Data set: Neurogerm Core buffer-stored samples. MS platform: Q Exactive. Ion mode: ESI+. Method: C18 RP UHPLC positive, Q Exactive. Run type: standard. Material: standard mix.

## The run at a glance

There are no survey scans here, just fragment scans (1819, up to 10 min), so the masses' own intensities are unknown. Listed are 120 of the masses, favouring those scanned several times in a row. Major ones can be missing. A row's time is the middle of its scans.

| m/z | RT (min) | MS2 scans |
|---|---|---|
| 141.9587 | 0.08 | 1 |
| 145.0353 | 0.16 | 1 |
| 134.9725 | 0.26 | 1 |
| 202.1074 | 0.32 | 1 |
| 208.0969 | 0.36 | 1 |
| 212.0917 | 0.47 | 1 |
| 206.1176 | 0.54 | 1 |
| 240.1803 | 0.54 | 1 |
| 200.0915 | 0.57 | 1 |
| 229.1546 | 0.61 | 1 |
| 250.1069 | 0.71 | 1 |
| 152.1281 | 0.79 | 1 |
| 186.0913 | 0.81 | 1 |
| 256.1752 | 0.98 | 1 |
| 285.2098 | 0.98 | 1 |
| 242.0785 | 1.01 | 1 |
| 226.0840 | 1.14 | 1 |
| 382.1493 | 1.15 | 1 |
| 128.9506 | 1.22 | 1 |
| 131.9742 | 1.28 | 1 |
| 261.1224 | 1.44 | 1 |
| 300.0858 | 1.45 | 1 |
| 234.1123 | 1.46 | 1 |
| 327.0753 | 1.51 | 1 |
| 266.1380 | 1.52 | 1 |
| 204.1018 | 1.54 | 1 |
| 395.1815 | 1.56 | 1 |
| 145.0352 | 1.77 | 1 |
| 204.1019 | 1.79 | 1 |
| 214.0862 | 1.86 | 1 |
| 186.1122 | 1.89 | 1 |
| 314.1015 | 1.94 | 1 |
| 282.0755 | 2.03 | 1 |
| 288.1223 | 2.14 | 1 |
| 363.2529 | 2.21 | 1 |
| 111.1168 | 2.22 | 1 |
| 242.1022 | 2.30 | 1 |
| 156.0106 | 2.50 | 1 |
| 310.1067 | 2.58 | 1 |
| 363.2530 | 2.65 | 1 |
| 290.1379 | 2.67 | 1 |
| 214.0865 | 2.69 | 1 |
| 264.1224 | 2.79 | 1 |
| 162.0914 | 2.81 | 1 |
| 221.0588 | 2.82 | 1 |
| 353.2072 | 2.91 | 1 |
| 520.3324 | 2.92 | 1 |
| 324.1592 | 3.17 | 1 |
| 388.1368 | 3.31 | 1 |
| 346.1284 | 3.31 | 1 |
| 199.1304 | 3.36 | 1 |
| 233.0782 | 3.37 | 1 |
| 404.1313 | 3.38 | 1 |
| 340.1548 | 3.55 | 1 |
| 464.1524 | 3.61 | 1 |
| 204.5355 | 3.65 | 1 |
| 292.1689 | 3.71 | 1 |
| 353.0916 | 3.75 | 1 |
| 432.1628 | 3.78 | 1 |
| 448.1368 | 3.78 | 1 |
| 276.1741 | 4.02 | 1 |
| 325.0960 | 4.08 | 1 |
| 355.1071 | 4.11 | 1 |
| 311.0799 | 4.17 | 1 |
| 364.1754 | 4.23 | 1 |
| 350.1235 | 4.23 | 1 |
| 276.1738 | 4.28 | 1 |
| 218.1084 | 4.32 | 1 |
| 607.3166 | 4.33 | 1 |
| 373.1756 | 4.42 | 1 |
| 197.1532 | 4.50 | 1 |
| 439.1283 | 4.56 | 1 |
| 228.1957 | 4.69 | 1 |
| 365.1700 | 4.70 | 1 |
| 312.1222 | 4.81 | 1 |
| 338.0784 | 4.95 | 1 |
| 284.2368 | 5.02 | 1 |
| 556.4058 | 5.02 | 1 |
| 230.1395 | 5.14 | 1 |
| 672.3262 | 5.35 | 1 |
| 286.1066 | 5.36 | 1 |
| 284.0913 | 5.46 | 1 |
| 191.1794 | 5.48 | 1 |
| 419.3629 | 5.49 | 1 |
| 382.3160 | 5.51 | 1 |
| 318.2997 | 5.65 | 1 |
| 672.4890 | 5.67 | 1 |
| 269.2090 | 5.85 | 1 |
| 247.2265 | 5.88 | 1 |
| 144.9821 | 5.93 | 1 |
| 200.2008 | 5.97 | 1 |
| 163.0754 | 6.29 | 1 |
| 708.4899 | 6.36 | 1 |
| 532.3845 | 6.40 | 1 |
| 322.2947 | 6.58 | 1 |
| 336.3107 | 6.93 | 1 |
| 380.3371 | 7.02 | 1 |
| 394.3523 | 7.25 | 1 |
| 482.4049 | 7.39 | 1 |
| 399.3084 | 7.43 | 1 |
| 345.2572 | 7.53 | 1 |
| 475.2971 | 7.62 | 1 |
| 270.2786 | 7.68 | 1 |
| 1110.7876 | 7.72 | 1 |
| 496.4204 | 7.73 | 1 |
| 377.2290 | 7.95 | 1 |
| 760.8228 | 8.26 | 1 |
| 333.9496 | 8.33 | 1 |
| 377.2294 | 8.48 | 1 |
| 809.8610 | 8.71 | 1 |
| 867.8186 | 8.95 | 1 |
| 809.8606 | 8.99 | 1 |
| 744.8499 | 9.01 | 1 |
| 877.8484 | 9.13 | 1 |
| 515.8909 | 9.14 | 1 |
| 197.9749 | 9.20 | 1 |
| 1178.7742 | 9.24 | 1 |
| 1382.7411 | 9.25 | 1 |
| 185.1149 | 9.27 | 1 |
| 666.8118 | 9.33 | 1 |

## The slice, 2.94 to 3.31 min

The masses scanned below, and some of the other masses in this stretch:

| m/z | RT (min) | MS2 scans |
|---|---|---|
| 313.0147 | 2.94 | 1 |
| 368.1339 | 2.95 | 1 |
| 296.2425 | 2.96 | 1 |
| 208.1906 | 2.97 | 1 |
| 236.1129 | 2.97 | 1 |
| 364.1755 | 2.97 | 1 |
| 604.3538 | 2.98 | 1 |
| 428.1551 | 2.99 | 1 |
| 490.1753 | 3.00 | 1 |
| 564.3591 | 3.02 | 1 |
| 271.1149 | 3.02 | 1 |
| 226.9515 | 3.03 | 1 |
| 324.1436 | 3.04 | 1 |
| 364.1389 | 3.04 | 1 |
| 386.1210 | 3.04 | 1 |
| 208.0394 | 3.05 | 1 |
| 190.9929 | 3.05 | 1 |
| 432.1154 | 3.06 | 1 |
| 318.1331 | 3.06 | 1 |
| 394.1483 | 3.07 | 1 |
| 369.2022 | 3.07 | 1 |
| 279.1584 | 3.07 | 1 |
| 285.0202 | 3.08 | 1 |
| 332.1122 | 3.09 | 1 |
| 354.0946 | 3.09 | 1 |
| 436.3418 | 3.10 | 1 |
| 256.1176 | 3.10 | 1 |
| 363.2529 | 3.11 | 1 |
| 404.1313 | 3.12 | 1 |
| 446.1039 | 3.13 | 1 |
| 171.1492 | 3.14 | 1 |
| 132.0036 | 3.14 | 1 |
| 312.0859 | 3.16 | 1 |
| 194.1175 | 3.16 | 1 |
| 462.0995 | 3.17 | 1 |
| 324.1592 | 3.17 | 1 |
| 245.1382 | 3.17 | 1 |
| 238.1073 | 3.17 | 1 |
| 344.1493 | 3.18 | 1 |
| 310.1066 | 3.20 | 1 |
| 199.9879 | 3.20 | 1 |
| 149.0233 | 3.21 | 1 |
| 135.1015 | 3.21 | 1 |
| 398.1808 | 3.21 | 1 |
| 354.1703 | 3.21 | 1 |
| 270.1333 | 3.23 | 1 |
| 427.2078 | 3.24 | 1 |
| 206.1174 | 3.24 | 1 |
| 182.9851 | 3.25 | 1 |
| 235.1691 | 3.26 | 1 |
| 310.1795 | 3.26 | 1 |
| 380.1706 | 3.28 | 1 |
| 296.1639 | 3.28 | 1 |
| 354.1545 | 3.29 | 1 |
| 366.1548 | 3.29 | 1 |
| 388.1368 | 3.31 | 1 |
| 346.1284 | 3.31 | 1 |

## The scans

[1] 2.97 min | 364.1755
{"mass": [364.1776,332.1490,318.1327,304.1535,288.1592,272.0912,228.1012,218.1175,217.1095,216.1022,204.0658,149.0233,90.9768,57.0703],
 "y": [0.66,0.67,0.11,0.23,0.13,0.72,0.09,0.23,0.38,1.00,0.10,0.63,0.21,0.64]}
Ranked ion formulas (unconfirmed): C19H26NO6+ 0.62. Under C19H26NO6+: peaks explained: 332.1490 C18H22NO5+, 318.1327 C17H20NO5+, 304.1535 C17H22NO4+, 288.1592 C17H22NO3+, 228.1012 C14H14NO2+, 218.1175 C13H16NO2+, 216.1022 C13H14NO2+, 204.0658 C11H10NO3+, 149.0233 C8H5O3+, 57.0703 C4H9+. Precursor loses CH4O to 332.1490, C2H6O to 318.1327, C2H4O2 to 304.1535, C6H10O4 to 218.1175.

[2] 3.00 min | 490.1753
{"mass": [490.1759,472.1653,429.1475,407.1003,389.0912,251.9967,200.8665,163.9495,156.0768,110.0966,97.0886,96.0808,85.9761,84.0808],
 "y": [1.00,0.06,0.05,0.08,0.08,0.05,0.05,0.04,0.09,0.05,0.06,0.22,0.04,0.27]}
Precursor loses H2O to 472.1653. Small ions: 110.0966 C7H12N+, 96.0808 C6H10N+, 84.0808 C5H10N+. Commonly read as 84.0808 (lysine or pipecolate immonium), though other structures fit.

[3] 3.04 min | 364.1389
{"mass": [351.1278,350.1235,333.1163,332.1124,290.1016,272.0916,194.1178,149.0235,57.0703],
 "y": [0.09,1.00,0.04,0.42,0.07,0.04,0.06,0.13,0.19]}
Ranked ion formulas (unconfirmed): C18H22NO7+ 0.85. Under C18H22NO7+: peaks explained: 350.1235 C17H20NO7+, 332.1124 C17H18NO6+, 290.1016 C15H16NO5+, 272.0916 C15H14NO4+, 194.1178 C11H16NO2+, 149.0235 C8H5O3+, 57.0703 C4H9+. Precursor loses CH4O to 332.1124.

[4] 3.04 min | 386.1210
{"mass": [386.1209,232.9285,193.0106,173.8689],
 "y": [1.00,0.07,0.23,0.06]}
Ion formula probably C18H21NNaO7+. This ion alone may not settle the call.
Fragment ions: 193.0106 C7H6NaO5+ | 386.1209 precursor

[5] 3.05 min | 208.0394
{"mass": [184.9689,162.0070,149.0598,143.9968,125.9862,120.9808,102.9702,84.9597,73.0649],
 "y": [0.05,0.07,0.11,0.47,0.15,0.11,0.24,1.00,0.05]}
Probably not a sample metabolite as such: calcium adduct ion, CaC7H10N3O2+.

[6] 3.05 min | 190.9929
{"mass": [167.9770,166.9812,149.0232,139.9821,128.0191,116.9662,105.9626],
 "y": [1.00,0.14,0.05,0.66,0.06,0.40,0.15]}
Likely inorganic or metal-containing ion.

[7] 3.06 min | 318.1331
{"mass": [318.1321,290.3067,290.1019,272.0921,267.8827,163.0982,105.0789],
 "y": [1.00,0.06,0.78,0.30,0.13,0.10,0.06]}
C17H20NO5+; most likely C17H19NO5 as [M+H]+. No structure assigned.
Fragment ions: 163.0982 C10H13NO+• | 272.0921 C15H14NO4+ (C2H6O lost) | 290.1019 C15H16NO5+ (C2H4 lost) | 318.1321 precursor

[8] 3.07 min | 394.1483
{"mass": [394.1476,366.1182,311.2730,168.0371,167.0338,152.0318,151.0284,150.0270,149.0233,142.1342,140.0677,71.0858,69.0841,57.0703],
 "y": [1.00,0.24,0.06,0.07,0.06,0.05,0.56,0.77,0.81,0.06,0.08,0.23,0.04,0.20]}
Precursor loses C2H4 to 366.1182. Small ions: 71.0858 C5H11+, 57.0703 C4H9+.

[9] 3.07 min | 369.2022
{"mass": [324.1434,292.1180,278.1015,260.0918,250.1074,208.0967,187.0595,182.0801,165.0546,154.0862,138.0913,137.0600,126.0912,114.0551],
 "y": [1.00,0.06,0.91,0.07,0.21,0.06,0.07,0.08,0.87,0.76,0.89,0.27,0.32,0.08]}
Ion formula probably C18H29N2O6+.
Fragment ions: 114.0551 C5H8NO2+ | 126.0912 C7H12NO+ | 137.0600 C8H9O2+ | 138.0913 C8H12NO+ | 154.0862 C8H12NO2+ | 165.0546 C9H9O3+ | 182.0801 C9H12NO3+ | 187.0595 C8H11O5+ | 208.0967 C11H14NO3+ | 250.1074 C13H16NO4+ | 292.1180 C15H18NO5+ | 324.1434 C16H22NO6+ (C2H7N lost)

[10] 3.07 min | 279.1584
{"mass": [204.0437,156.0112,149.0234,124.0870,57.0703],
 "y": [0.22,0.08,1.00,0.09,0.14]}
Ranked ion formulas (unconfirmed): C16H23O4+ 0.21. Small ions: 57.0703 C4H9+.

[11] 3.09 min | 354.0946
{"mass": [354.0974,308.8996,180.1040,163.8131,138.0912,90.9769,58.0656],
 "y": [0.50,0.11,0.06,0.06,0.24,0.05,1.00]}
C17H17NNaO6+; most likely C17H17NO6 as [M+Na]+. No structure assigned. This ion alone may not settle the call.
Fragment ions: 58.0656 C3H8N+ | 138.0912 C8H12NO+ | 354.0974 precursor

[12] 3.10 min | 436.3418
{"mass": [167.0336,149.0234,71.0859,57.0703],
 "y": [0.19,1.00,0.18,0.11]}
C26H46NO4+; most likely C26H42O4 as [M+NH4]+. No structure assigned.
Fragment ions: 57.0703 C4H9+ | 71.0859 C5H11+ | 149.0234 C8H5O3+ | 167.0336 C8H7O4+
Chance of each structure for C26H42O4 [M+NH4]+: Dinonyl phthalate, CCCCCCCCCOC(=O)c1ccccc1C(=O)OCCCCCCCCC, p=0.11 | Octyl decyl phthalate, CCCCCCCCCCOC(=O)c1ccccc1C(=O)OCCCCCCCC, p=0.05 | 1-O-heptyl 2-O-undecyl benzene-1,2-dicarboxylate, CCCCCCCCCCCOC(=O)c1ccccc1C(=O)OCCCCCCC, p=0.04 | bis(2-ethylheptyl) benzene-1,2-dicarboxylate, CCCCCC(CC)COC(=O)c1ccccc1C(=O)OCC(CC)CCCCC, p=0.03 | something else, p=0.77

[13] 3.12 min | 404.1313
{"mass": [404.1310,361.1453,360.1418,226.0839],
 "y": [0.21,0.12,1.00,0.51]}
Ion formula probably C18H23NNaO8+.
Fragment ions: 226.0839 C12H13NNaO2+ | 360.1418 C17H23NNaO6+ (CO2 lost) | 404.1310 precursor

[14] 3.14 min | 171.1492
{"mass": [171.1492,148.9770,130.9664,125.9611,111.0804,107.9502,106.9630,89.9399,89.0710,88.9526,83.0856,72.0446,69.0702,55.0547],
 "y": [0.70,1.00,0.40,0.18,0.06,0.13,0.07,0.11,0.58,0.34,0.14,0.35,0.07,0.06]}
Ion formula probably C9H19N2O+. Some main peaks are unassigned, so the spectrum may be mixed.

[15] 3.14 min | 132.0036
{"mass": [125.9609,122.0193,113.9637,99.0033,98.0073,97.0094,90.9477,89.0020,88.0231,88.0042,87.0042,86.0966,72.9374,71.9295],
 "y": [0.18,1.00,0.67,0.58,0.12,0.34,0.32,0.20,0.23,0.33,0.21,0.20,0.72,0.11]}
No confident match or formula.

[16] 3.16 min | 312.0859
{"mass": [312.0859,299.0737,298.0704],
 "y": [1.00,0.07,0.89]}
Ranked ion formulas (unconfirmed): C17H14NO5+ 0.79.

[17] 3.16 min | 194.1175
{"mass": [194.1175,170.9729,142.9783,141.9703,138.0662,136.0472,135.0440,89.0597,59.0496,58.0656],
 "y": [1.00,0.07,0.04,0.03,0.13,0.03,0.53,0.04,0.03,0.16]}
Tentatively (4-carboxyphenyl)methyl-trimethylazanium, C[N+](C)(C)Cc1ccc(C(=O)O)cc1 or a related isomer (C11H16NO2, [M]+).
Fragment ions: 58.0656 C3H8N+ | 59.0496 C3H7O+ | 135.0440 C8H7O2+ (C3H9N lost) | 194.1175 precursor
Chance of each structure for C11H16NO2 [M]+: (4-carboxyphenyl)methyl-trimethylazanium, C[N+](C)(C)Cc1ccc(C(=O)O)cc1, p=0.33 | (3-carboxyphenyl)methyl-trimethylazanium, C[N+](C)(C)Cc1cccc(C(=O)O)c1, p=0.06 | something else, p=0.61

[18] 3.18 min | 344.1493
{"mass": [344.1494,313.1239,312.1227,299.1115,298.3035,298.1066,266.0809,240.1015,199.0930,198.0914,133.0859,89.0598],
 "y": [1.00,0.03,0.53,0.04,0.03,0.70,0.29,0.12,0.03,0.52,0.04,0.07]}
C19H22NO5+; most likely C19H21NO5 as [M+H]+. No structure assigned.
Fragment ions: 198.0914 C13H12NO+ | 240.1015 C15H14NO2+ | 266.0809 C16H12NO3+ | 298.1066 C17H16NO4+ (C2H6O lost) | 312.1227 C18H18NO4+ (CH4O lost) | 344.1494 precursor

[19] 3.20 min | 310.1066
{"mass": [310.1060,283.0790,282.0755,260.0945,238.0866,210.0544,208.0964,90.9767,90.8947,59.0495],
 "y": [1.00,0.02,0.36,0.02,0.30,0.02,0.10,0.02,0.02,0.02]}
Ion formula probably C18H16NO4+.
Fragment ions: 59.0495 C3H7O+ | 210.0544 C13H8NO2+ | 238.0866 C15H12NO2+ (C3H4O2 lost) | 282.0755 C16H12NO4+ (C2H4 lost) | 310.1060 precursor

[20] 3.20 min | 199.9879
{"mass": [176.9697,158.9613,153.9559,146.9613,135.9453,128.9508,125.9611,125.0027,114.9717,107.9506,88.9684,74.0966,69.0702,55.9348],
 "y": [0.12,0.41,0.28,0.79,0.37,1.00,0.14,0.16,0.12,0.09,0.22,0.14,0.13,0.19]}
Likely inorganic or metal-containing ion.

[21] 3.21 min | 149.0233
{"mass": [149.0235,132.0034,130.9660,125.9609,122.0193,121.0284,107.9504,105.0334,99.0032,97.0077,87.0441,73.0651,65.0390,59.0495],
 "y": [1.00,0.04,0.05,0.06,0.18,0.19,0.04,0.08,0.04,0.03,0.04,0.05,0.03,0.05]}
Ion formula probably C8H5O3+. May be an in-source fragment.

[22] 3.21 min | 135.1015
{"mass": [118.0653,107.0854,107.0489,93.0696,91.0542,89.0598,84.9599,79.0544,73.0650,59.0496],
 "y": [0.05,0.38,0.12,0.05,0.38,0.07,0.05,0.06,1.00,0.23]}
C6H15O3+; most likely C6H14O3 as [M+H]+. No structure assigned.
Fragment ions: 59.0496 C3H7O+ (C3H8O2 lost) | 73.0650 C4H9O+ (C2H6O2 lost) | 89.0598 C4H9O2+ (C2H6O lost)
Chance of each structure for C6H14O3 [M+H]+: 2-(2-Ethoxyethoxy)ethanol, CCOCCOCCO, p=0.39 | something else, p=0.61

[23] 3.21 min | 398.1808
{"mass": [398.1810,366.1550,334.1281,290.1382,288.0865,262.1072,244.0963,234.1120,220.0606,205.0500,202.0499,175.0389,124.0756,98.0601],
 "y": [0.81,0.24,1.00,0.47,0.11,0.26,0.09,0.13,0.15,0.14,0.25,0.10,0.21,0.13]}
Ion formula probably C19H28NO8+. This ion alone may not settle the call.
Fragment ions: 98.0601 C5H8NO+ | 124.0756 C7H10NO+ | 175.0389 C10H7O3+ | 202.0499 C11H8NO3+ | 205.0500 C11H9O4+ | 220.0606 C11H10NO4+ | 234.1120 C13H16NO3+ | 262.1072 C14H16NO4+ | 290.1382 C16H20NO4+ | 334.1281 C17H20NO6+ | 366.1550 C18H24NO7+ (CH4O lost) | 398.1810 precursor

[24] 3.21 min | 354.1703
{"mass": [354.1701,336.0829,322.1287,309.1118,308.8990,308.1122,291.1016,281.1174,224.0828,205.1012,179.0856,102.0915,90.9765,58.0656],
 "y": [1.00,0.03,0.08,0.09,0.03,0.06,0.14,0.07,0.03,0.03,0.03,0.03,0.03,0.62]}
Ion formula probably C21H24NO4+.
Fragment ions: 58.0656 C3H8N+ | 102.0915 C5H12NO+ | 179.0856 C14H11+ | 205.1012 C16H13+ | 281.1174 C18H17O3+ (C3H7NO lost) | 291.1016 C19H15O3+ | 309.1118 C19H17O4+ (C2H7N lost) | 354.1701 precursor

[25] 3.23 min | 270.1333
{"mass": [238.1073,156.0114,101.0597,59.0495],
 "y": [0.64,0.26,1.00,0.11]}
C13H20NO5+; most likely C13H19NO5 as [M+H]+. No structure assigned.
Fragment ions: 59.0495 C3H7O+ | 101.0597 C5H9O2+ | 238.1073 C12H16NO4+ (CH4O lost)

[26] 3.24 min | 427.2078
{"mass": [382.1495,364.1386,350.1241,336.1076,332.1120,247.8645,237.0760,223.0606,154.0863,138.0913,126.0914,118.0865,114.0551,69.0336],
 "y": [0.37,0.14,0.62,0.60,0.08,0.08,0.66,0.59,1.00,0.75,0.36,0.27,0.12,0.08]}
Precursor loses C2H7N to 382.1495. Small ions: 118.0865 C5H12NO2+, 114.0551 C5H8NO2+.

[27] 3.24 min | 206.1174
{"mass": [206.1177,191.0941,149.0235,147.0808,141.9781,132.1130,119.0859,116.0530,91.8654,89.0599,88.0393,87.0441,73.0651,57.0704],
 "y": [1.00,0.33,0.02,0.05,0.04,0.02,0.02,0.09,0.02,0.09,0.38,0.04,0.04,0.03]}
Composition C12H16NO2+; not identified further.
Fragment ions: 57.0704 C4H9+ | 73.0651 C4H9O+ | 87.0441 C4H7O2+ | 88.0393 C3H6NO2+ | 119.0859 C9H11+ (C3H5NO2 lost) | 147.0808 C10H11O+ (C2H5NO lost) | 191.0941 C11H13NO2+• | 206.1177 precursor

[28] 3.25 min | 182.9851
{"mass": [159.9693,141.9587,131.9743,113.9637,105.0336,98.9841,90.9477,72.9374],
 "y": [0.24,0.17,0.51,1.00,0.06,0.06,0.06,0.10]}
Likely inorganic or metal-containing ion.

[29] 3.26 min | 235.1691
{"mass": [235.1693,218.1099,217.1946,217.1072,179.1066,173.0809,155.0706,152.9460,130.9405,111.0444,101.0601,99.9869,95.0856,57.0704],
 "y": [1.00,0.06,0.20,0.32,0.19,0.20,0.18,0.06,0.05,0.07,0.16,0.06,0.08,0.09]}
Composition C15H23O2+; not identified further. A better scan would help confirm this.

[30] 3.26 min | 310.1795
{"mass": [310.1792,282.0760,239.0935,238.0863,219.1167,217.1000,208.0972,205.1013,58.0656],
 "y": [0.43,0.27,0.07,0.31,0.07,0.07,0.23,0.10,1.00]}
Composition C20H24NO2+; not identified further.
Fragment ions: 58.0656 C3H8N+ | 205.1013 C16H13+ | 217.1000 C17H13+ | 219.1167 C17H15+ (C3H9NO2 lost) | 238.0863 C15H12NO2+ (C5H12 lost) | 310.1792 precursor

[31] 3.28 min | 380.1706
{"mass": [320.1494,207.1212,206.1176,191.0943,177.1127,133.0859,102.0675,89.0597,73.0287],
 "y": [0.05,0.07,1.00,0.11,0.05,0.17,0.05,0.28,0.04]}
C19H26NO7+; most likely C19H25NO7 as [M+H]+. No structure assigned.
Fragment ions: 73.0287 C3H5O2+ | 89.0597 C4H9O2+ | 133.0859 C6H13O3+ | 177.1127 C8H17O4+ | 191.0943 C11H13NO2+• | 206.1176 C12H16NO2+ | 320.1494 C17H22NO5+ (C2H4O2 lost)

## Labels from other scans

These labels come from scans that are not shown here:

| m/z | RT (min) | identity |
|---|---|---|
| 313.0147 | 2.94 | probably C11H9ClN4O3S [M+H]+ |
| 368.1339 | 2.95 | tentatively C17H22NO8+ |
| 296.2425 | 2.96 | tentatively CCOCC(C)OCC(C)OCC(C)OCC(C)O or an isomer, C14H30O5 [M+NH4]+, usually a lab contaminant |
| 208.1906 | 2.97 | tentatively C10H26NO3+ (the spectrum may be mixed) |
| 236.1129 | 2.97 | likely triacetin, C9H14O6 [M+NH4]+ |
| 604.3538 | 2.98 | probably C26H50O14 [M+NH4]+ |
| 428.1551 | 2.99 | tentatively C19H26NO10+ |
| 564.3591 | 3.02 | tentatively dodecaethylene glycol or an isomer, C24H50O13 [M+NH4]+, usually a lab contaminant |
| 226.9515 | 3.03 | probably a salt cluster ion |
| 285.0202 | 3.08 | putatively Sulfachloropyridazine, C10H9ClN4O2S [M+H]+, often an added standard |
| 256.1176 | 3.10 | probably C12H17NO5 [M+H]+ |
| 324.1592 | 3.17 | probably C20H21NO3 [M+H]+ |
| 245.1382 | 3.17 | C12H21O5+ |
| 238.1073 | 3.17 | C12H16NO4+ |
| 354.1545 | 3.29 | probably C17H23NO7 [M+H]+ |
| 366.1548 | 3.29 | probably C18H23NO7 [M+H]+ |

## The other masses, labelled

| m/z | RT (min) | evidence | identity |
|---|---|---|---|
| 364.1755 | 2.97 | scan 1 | unlabelled |
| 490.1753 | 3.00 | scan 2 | unlabelled |
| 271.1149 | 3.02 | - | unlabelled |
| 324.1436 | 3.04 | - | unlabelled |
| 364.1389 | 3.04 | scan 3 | unlabelled |
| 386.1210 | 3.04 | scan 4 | tentatively C18H21NNaO7+ |
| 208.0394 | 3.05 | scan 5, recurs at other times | probably a calcium adduct ion (perhaps background, or a peak's tail) |
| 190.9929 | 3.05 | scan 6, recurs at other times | probably an inorganic or metal-containing ion (perhaps background, or a peak's tail) |
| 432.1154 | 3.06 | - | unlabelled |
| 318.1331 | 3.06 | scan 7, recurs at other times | probably C17H19NO5 [M+H]+ (perhaps background, or a peak's tail) |
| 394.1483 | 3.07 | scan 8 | unlabelled |
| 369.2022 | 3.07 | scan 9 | tentatively C18H29N2O6+ |
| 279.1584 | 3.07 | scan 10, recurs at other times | unlabelled (perhaps background, or a peak's tail) |
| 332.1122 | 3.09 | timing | probably [M+H]+ of the molecule that gives 354.0946 (C17H17NO6) |
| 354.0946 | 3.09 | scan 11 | probably C17H17NO6 [M+Na]+ |
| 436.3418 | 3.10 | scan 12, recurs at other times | probably C26H42O4 [M+NH4]+ (perhaps background, or a peak's tail) |
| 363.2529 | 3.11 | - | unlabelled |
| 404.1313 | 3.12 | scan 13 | tentatively C18H23NNaO8+ |
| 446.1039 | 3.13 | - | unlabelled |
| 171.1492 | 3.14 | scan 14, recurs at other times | tentatively C9H19N2O+ (the spectrum may be mixed) (perhaps background, or a peak's tail) |
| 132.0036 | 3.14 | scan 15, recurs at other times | unlabelled (perhaps background, or a peak's tail) |
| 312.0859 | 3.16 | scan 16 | unlabelled |
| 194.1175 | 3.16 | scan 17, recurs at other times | tentatively (4-carboxyphenyl)methyl-trimethylazanium or an isomer, C11H16NO2 [M]+, usually a lab contaminant (perhaps background, or a peak's tail) |
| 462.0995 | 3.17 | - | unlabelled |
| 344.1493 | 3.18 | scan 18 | probably C19H21NO5 [M+H]+ |
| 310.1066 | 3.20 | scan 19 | tentatively C18H16NO4+ |
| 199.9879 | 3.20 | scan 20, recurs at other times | probably an inorganic or metal-containing ion (perhaps background, or a peak's tail) |
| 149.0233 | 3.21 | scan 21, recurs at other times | tentatively C8H5O3+ (perhaps background, or a peak's tail) |
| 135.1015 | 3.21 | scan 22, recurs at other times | probably C6H14O3 [M+H]+ (perhaps background, or a peak's tail) |
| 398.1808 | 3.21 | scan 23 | tentatively C19H28NO8+ |
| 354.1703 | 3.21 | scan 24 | tentatively C21H24NO4+ |
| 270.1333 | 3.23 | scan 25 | probably C13H19NO5 [M+H]+ |
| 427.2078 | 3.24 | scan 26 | unlabelled |
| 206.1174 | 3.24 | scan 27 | C12H16NO2+ |
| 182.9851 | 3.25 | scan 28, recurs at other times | probably an inorganic or metal-containing ion (perhaps background, or a peak's tail) |
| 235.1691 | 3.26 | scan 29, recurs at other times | probably C15H23O2+ (perhaps background, or a peak's tail) |
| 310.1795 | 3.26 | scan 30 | C20H24NO2+ |
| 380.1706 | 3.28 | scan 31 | probably C19H25NO7 [M+H]+ |
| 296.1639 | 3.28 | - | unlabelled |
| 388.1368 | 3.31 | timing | probably [M+Na]+ of the molecule that gives 366.1548 (C18H23NO7) |
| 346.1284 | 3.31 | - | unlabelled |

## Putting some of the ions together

- At 3.09 min, 2 masses probably come from one molecule, C17H17NO6: 354.0946 [M+Na]+ and 332.1122 [M+H]+.
- At 3.29 min, 2 masses probably come from one molecule, C18H23NO7: 366.1548 [M+H]+ and 388.1368 [M+Na]+.